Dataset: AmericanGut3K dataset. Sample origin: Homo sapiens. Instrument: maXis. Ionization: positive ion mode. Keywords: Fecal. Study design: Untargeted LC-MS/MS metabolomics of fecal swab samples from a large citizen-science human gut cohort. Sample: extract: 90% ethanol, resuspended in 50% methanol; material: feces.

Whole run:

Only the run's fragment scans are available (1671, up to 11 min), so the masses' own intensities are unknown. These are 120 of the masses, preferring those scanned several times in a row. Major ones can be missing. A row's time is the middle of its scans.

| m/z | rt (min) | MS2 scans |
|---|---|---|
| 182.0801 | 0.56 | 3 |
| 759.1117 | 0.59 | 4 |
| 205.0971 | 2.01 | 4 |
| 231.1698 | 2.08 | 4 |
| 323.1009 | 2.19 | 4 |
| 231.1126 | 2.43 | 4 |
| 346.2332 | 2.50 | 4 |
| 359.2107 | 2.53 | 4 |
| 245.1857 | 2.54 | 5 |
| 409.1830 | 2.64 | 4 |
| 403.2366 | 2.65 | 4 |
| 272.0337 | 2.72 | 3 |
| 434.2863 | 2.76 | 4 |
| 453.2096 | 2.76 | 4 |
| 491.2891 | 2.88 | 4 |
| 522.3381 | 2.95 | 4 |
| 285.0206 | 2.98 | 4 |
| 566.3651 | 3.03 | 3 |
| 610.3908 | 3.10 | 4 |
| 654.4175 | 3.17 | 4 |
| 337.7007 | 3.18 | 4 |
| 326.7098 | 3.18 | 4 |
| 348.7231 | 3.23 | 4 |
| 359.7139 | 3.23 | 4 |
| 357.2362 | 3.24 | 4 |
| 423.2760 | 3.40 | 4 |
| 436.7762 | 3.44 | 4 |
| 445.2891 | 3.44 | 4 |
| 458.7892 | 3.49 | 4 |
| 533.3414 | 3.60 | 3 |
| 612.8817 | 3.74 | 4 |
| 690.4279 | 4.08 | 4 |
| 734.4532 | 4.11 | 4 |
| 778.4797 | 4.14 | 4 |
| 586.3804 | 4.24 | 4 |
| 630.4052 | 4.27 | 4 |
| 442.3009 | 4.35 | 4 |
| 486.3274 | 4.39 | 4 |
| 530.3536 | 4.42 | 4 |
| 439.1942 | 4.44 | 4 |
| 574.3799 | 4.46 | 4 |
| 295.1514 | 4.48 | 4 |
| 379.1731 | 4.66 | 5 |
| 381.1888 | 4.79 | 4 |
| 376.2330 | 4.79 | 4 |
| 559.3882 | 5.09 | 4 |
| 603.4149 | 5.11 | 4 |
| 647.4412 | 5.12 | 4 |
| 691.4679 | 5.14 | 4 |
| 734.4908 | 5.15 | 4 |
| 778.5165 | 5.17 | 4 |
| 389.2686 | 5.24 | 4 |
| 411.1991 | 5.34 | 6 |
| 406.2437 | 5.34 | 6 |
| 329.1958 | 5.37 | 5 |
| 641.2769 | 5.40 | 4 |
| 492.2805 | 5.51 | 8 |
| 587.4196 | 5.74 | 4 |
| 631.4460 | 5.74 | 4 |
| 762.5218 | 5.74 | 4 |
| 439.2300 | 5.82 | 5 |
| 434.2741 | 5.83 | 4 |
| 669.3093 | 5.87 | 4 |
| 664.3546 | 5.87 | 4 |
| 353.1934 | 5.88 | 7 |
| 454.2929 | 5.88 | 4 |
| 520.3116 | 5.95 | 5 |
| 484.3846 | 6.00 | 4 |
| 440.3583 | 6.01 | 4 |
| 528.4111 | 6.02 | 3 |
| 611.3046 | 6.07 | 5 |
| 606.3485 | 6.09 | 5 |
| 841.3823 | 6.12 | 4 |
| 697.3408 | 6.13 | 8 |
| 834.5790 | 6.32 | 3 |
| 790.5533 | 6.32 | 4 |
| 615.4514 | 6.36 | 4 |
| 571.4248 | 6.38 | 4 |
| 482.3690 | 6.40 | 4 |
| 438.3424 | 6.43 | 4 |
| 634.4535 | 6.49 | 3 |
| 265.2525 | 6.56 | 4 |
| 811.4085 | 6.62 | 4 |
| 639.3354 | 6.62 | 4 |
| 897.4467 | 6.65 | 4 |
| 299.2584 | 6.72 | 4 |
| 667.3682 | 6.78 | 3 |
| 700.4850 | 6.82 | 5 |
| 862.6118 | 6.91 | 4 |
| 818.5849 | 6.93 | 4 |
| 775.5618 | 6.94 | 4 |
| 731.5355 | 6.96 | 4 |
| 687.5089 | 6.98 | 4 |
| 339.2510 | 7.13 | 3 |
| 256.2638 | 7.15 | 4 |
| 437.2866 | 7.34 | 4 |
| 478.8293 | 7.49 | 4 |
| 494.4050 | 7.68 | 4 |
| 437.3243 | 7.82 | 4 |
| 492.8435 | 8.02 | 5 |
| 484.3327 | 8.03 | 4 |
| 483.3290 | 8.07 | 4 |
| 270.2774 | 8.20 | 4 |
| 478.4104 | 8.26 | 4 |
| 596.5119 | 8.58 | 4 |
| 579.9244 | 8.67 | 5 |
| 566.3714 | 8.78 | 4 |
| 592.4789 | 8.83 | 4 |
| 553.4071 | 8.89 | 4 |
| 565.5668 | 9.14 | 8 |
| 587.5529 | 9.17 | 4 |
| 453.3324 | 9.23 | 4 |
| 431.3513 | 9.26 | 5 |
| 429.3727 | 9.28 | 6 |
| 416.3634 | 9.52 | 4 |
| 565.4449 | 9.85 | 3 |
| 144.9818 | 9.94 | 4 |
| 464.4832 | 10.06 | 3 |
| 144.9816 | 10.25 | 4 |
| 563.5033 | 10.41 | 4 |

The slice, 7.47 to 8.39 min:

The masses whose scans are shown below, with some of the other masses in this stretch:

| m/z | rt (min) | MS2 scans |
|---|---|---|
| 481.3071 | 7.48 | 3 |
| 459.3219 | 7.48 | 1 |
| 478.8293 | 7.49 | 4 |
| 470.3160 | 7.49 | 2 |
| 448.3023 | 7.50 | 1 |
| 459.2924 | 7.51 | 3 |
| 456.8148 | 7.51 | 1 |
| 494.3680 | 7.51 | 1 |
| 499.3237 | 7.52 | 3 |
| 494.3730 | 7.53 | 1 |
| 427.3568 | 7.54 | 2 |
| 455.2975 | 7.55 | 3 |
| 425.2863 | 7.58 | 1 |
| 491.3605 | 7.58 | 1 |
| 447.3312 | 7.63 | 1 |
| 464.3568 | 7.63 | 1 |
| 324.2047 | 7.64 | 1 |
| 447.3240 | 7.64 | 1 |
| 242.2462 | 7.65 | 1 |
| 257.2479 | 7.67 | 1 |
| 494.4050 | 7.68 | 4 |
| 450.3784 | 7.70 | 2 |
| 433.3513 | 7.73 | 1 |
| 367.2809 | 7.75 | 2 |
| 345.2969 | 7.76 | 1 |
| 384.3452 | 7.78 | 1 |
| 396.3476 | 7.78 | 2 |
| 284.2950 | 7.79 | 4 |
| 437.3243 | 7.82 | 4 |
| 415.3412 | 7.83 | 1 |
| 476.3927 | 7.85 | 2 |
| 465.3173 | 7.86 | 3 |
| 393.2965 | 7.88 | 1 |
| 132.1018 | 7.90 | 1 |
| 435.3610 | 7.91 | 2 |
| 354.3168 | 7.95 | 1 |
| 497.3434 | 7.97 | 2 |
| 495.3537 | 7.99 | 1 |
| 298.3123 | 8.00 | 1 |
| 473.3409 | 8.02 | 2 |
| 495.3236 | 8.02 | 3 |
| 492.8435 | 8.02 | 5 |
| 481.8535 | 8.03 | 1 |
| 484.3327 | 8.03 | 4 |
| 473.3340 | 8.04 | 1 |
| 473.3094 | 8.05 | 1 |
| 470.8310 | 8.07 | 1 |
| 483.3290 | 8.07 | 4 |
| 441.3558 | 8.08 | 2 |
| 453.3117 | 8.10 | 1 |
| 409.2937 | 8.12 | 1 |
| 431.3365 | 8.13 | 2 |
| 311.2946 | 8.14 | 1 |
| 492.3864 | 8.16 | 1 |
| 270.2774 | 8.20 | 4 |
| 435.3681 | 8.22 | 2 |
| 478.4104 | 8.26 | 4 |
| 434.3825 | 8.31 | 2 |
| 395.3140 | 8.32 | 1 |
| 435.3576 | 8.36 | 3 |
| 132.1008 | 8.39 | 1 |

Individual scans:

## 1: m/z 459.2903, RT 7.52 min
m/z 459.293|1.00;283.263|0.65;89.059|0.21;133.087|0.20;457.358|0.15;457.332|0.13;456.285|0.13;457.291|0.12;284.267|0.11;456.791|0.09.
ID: Fragments with one fitting formula: 89.059 C4H9O2+. Possible markers: 89.059 (polyethylene glycol unit).

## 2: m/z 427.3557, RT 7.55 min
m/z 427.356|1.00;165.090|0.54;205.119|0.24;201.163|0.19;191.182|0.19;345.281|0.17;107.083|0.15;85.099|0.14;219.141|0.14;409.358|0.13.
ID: Tentative composition C29H47O2+.

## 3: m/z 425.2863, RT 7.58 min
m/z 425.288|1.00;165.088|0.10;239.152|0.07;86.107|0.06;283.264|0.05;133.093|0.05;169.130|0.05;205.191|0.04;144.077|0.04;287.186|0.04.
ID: Tentative composition C22H42NaO6+. This scan alone may not settle the call.

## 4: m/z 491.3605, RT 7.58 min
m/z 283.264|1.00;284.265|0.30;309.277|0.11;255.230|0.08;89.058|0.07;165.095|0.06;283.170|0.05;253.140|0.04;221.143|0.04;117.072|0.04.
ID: Tentative composition C26H51O8+. This scan alone may not settle the call. Estimated probability 0.84.
Annotated peaks: 309.277 = C20H37O2+; 283.264 = C18H35O2+; 255.230 = C16H31O2+
Candidates for C26H50O8 [M+H]+, with the chance of each: CCCCCCCCCCCCCCCC(=O)OCCOCCOCCOCCOCC(=O)O: 10%; other: 90%

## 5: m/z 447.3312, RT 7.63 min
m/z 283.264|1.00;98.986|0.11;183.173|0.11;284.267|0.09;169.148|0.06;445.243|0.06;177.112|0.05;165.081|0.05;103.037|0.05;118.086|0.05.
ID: Tentative composition C24H47O7+. Estimated probability 0.58.
Annotated peaks: 283.264 = C18H35O2+; 183.173 = C12H23O+

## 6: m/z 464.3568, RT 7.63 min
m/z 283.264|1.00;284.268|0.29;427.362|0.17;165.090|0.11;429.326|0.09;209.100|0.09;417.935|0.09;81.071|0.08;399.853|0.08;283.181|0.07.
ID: Tentative composition C24H50NO7+. Estimated probability 0.56.
Annotated peaks: 283.264 = C18H35O2+; 165.090 = C10H13O2+

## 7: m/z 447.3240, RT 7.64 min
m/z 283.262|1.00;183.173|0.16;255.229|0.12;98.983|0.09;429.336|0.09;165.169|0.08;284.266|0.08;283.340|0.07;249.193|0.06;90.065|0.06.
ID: Tentative composition C29H44NaO2+. This ion alone may not settle the call. Estimated probability 0.73.
Annotated peaks: 283.262 = C18H35O2+; 183.173 = C12H23O+

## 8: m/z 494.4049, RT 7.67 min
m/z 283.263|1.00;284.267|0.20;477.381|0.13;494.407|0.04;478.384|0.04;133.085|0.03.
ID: Ion formula C26H56NO7+; adduct and structure open. Some main peaks are unassigned, so the spectrum may be mixed.

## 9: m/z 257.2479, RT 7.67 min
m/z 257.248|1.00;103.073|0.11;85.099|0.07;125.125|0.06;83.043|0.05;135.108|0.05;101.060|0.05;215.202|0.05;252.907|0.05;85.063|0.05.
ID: Ion C16H33O2+, likely [M+H]+ of C16H32O2; structure open.

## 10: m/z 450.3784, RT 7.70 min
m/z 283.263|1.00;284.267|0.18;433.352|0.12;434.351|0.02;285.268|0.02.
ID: Ion formula C24H52NO6+; adduct and structure open. Some main peaks are unassigned, so the spectrum may be mixed.

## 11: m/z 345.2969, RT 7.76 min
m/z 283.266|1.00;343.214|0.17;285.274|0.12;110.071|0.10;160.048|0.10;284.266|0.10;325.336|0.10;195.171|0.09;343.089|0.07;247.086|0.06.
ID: Neutral losses: C2H4O2 to 285.274. Fragments with one fitting formula: 110.071 C5H8N3+.

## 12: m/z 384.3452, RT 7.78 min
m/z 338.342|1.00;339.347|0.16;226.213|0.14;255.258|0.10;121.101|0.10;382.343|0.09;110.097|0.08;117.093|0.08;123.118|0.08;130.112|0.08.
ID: Tentative composition C23H46NO3+. Estimated probability 0.62.
Annotated peaks: 338.342 = C22H44NO+; 123.118 = C9H15+; 121.101 = C9H13+

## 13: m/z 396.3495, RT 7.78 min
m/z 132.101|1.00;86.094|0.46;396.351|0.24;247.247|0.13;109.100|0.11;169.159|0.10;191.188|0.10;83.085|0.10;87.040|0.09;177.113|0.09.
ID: Tentatively the lipid FA 18:1 amide of leucine (C24H45NO3, [M+H]+). Estimated probability 0.64.
Annotated peaks: 169.159 = C11H21O+; 132.101 = C6H14NO2+; 83.085 = C6H11+

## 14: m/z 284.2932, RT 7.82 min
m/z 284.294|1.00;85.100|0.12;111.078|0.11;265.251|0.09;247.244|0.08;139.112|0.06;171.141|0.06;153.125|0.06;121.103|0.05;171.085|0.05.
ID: Ion formula C18H38NO+; adduct and structure open. This scan alone may not settle the call.

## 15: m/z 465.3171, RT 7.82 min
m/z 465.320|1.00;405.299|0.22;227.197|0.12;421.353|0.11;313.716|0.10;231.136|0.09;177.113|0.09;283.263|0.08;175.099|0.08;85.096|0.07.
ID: Tentative composition C25H46NaO6+. This scan alone may not settle the call.

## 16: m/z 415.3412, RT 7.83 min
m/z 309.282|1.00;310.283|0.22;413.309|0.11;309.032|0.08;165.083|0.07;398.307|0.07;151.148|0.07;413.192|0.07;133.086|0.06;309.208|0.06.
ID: Tentative composition C24H47O5+.

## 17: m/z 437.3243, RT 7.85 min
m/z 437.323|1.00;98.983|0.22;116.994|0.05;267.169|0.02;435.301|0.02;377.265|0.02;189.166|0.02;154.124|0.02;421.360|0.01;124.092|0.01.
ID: Tentative composition C24H46NaO5+. This ion alone may not settle the call. Estimated probability 0.69.
Annotated peaks: 437.323 = C24H46NaO5+ precursor; 377.265 = C21H38NaO4+

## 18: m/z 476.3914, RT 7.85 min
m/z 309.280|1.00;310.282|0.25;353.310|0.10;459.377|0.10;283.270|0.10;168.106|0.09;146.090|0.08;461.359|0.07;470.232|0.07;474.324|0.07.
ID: Tentative composition C26H54NO6+. This scan alone may not settle the call. Some main peaks are unassigned, so the spectrum may be mixed.

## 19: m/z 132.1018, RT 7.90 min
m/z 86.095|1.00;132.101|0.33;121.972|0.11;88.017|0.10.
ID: Ion formula C6H14NO2+; adduct and structure open. This scan alone may not settle the call.

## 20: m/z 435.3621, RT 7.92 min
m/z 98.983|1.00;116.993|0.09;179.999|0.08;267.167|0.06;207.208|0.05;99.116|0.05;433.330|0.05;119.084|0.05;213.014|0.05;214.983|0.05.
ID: [M+H]+ of C24H51O4P; a weak lead is Tris(2-ethylhexyl)phosphate, CCCCC(CC)COP(=O)(OCC(CC)CCCC)OCC(CC)CCCC or something close to it. Estimated probability 0.70. Class: Organic phosphoric acids and derivatives. This scan alone may not settle the call.
Annotated peaks: 99.116 = C7H15+; 98.983 = H4O4P+
Candidates for C24H51O4P [M+H]+, with the chance of each: Tris(2-ethylhexyl)phosphate, CCCCC(CC)COP(=O)(OCC(CC)CCCC)OCC(CC)CCCC: 35%; other: 65%

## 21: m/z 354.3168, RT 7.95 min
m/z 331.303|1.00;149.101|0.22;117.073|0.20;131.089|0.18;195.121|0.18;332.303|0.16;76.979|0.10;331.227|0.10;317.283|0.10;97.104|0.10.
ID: No confident match or formula.

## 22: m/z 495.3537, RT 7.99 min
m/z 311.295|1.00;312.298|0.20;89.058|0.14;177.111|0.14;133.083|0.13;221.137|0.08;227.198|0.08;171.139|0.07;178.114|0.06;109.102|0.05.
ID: Tentative composition C24H52N2O6P+. This scan alone may not settle the call. Estimated probability 0.59.
Annotated peaks: 311.295 = C20H39O2+

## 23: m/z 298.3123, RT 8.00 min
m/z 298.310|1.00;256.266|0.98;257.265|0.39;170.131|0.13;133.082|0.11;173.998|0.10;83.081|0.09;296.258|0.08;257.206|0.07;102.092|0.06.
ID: Ion formula C19H40NO+; adduct and structure open. This scan alone may not settle the call. Some main peaks are unassigned, so the spectrum may be mixed.

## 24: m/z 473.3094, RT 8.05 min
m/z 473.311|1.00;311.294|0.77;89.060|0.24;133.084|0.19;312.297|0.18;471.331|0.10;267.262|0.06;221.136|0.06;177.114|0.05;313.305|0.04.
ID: Tentative composition C25H45O8+. This scan alone may not settle the call. Estimated probability 0.72.
Annotated peaks: 473.311 = C25H45O8+ precursor; 311.294 = C20H39O2+; 89.060 = C4H9O2+

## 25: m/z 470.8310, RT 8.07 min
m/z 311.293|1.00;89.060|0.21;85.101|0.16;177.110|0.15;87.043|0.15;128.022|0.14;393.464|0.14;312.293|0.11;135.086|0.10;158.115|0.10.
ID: Fragments with one fitting formula: 89.060 C4H9O2+, 85.101 C6H13+. Possible markers: 89.060 (polyethylene glycol unit).

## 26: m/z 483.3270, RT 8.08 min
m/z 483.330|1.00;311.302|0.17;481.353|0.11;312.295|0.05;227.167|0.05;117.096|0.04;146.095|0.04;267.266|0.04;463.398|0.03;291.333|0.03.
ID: Fragments with one fitting formula: 146.095 C10H12N+.

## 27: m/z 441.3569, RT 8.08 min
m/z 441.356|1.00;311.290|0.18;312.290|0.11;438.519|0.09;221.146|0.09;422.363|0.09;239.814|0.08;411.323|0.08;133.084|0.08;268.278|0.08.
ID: Tentative composition C26H49O5+. This scan alone may not settle the call.

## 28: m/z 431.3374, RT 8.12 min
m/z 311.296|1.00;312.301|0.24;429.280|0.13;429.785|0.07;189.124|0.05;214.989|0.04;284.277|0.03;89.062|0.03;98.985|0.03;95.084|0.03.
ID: Ion formula C24H47O6+; adduct and structure open. This scan alone may not settle the call.

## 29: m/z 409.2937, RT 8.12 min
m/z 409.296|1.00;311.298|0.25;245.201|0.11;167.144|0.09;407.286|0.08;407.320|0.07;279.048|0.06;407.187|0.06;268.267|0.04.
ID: Tentative composition C24H41O5+. This scan alone may not settle the call.

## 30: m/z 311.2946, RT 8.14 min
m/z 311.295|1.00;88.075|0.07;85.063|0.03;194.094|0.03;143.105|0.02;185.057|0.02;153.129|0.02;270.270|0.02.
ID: Tentative composition C20H39O2+.

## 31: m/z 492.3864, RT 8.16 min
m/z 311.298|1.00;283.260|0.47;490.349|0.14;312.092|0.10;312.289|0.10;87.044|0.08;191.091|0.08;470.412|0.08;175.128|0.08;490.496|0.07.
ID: Tentative composition C26H54NO7+. This scan alone may not settle the call.

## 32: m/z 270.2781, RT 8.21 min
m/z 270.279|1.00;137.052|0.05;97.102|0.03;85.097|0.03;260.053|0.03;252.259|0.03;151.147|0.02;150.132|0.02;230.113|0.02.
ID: Tentative composition C17H36NO+. This scan alone may not settle the call.

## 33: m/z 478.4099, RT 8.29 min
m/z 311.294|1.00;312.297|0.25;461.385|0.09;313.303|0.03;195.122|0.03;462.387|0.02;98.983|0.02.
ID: Ion formula C26H56NO6+; adduct and structure open. Some main peaks are unassigned, so the spectrum may be mixed.

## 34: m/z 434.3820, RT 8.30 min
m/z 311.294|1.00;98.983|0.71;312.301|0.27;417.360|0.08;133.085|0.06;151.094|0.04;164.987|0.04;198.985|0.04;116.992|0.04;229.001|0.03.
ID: Ion formula C24H52NO5+; adduct and structure open. Some main peaks are unassigned, so the spectrum may be mixed.

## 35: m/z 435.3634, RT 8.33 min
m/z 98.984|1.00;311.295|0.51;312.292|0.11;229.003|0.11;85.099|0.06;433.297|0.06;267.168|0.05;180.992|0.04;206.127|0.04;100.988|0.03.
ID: Tentative composition C24H52O4P+. Estimated probability 0.61.
Annotated peaks: 98.984 = H4O4P+
Candidates for C24H51O4P [M+H]+, with the chance of each: didodecyl hydrogen phosphate, CCCCCCCCCCCCOP(=O)(O)OCCCCCCCCCCCC: 49%; other: 51%

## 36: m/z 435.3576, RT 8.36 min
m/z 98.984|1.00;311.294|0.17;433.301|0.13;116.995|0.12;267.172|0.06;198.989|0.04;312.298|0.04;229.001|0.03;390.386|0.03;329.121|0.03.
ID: Tentative composition C24H52O4P+. Estimated probability 0.67.
Annotated peaks: 267.172 = C12H28O4P+; 98.984 = H4O4P+
Candidates for C24H51O4P [M+H]+, with the chance of each: didodecyl hydrogen phosphate, CCCCCCCCCCCCOP(=O)(O)OCCCCCCCCCCCC: 21%; bis(2-butyloctyl) hydrogen phosphate, CCCCCCC(CCCC)COP(=O)(O)OCC(CCCC)CCCCCC: 5%; Tris(2-ethylhexyl)phosphate, CCCCC(CC)COP(=O)(OCC(CC)CCCC)OCC(CC)CCCC: 4%; other: 70%

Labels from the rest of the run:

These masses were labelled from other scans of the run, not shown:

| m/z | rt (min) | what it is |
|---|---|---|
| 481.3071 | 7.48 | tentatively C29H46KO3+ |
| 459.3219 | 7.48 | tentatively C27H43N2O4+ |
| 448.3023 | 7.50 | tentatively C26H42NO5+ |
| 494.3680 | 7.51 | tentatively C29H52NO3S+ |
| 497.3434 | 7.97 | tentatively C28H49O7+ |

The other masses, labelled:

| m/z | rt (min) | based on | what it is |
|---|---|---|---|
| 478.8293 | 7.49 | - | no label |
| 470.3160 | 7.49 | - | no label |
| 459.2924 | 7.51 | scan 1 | no label |
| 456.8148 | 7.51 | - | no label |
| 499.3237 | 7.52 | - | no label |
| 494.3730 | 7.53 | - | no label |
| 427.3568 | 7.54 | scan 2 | tentatively C29H47O2+ |
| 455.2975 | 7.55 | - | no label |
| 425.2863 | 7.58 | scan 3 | tentatively C22H42NaO6+ |
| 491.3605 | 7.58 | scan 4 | tentatively C26H51O8+ |
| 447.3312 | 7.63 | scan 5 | tentatively C24H47O7+ |
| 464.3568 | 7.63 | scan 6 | tentatively C24H50NO7+ |
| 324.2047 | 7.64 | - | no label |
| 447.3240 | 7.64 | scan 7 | tentatively C29H44NaO2+ |
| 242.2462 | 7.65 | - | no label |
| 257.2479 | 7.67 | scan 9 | probably C16H32O2 [M+H]+ |
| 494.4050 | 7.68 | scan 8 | probably C26H56NO7+ (the spectrum may be mixed) |
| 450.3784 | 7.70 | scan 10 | probably C24H52NO6+ (the spectrum may be mixed) |
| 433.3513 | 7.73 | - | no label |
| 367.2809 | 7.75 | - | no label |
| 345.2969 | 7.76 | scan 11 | no label |
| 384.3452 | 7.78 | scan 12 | tentatively C23H46NO3+ |
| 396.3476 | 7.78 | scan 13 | tentatively FA 18:1 amide of leucine, C24H45NO3 [M+H]+ |
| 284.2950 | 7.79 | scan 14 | probably C18H38NO+ |
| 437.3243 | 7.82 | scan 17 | tentatively C24H46NaO5+ |
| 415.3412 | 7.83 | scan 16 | tentatively C24H47O5+ |
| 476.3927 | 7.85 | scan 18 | tentatively C26H54NO6+ (the spectrum may be mixed) |
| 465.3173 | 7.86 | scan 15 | tentatively C25H46NaO6+ |
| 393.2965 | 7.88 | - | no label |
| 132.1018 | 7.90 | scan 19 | probably C6H14NO2+ |
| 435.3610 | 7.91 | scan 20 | tentatively Tris(2-ethylhexyl)phosphate or an isomer, C24H51O4P [M+H]+, usually a lab contaminant |
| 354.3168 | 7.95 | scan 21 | no label |
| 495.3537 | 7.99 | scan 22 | tentatively C24H52N2O6P+ |
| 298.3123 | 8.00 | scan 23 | probably C19H40NO+ (the spectrum may be mixed) |
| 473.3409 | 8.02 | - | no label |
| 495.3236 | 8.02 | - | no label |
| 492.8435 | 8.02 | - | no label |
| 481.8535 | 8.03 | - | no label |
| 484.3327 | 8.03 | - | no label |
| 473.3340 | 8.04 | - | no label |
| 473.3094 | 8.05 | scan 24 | tentatively C25H45O8+ |
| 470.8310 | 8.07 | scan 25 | no label |
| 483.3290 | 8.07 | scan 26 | no label |
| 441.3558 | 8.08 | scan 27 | tentatively C26H49O5+ |
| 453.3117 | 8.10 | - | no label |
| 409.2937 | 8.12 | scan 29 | tentatively C24H41O5+ |
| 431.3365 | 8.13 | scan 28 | probably C24H47O6+ |
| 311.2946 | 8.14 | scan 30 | tentatively C20H39O2+ |
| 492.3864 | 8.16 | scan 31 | tentatively C26H54NO7+ |
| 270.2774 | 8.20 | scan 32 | tentatively C17H36NO+ |
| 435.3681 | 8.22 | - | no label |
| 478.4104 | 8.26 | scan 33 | probably C26H56NO6+ (the spectrum may be mixed) |
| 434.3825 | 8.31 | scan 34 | probably C24H52NO5+ (the spectrum may be mixed) |
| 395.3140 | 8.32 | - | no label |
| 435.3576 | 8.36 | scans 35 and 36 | tentatively C24H52O4P+ |
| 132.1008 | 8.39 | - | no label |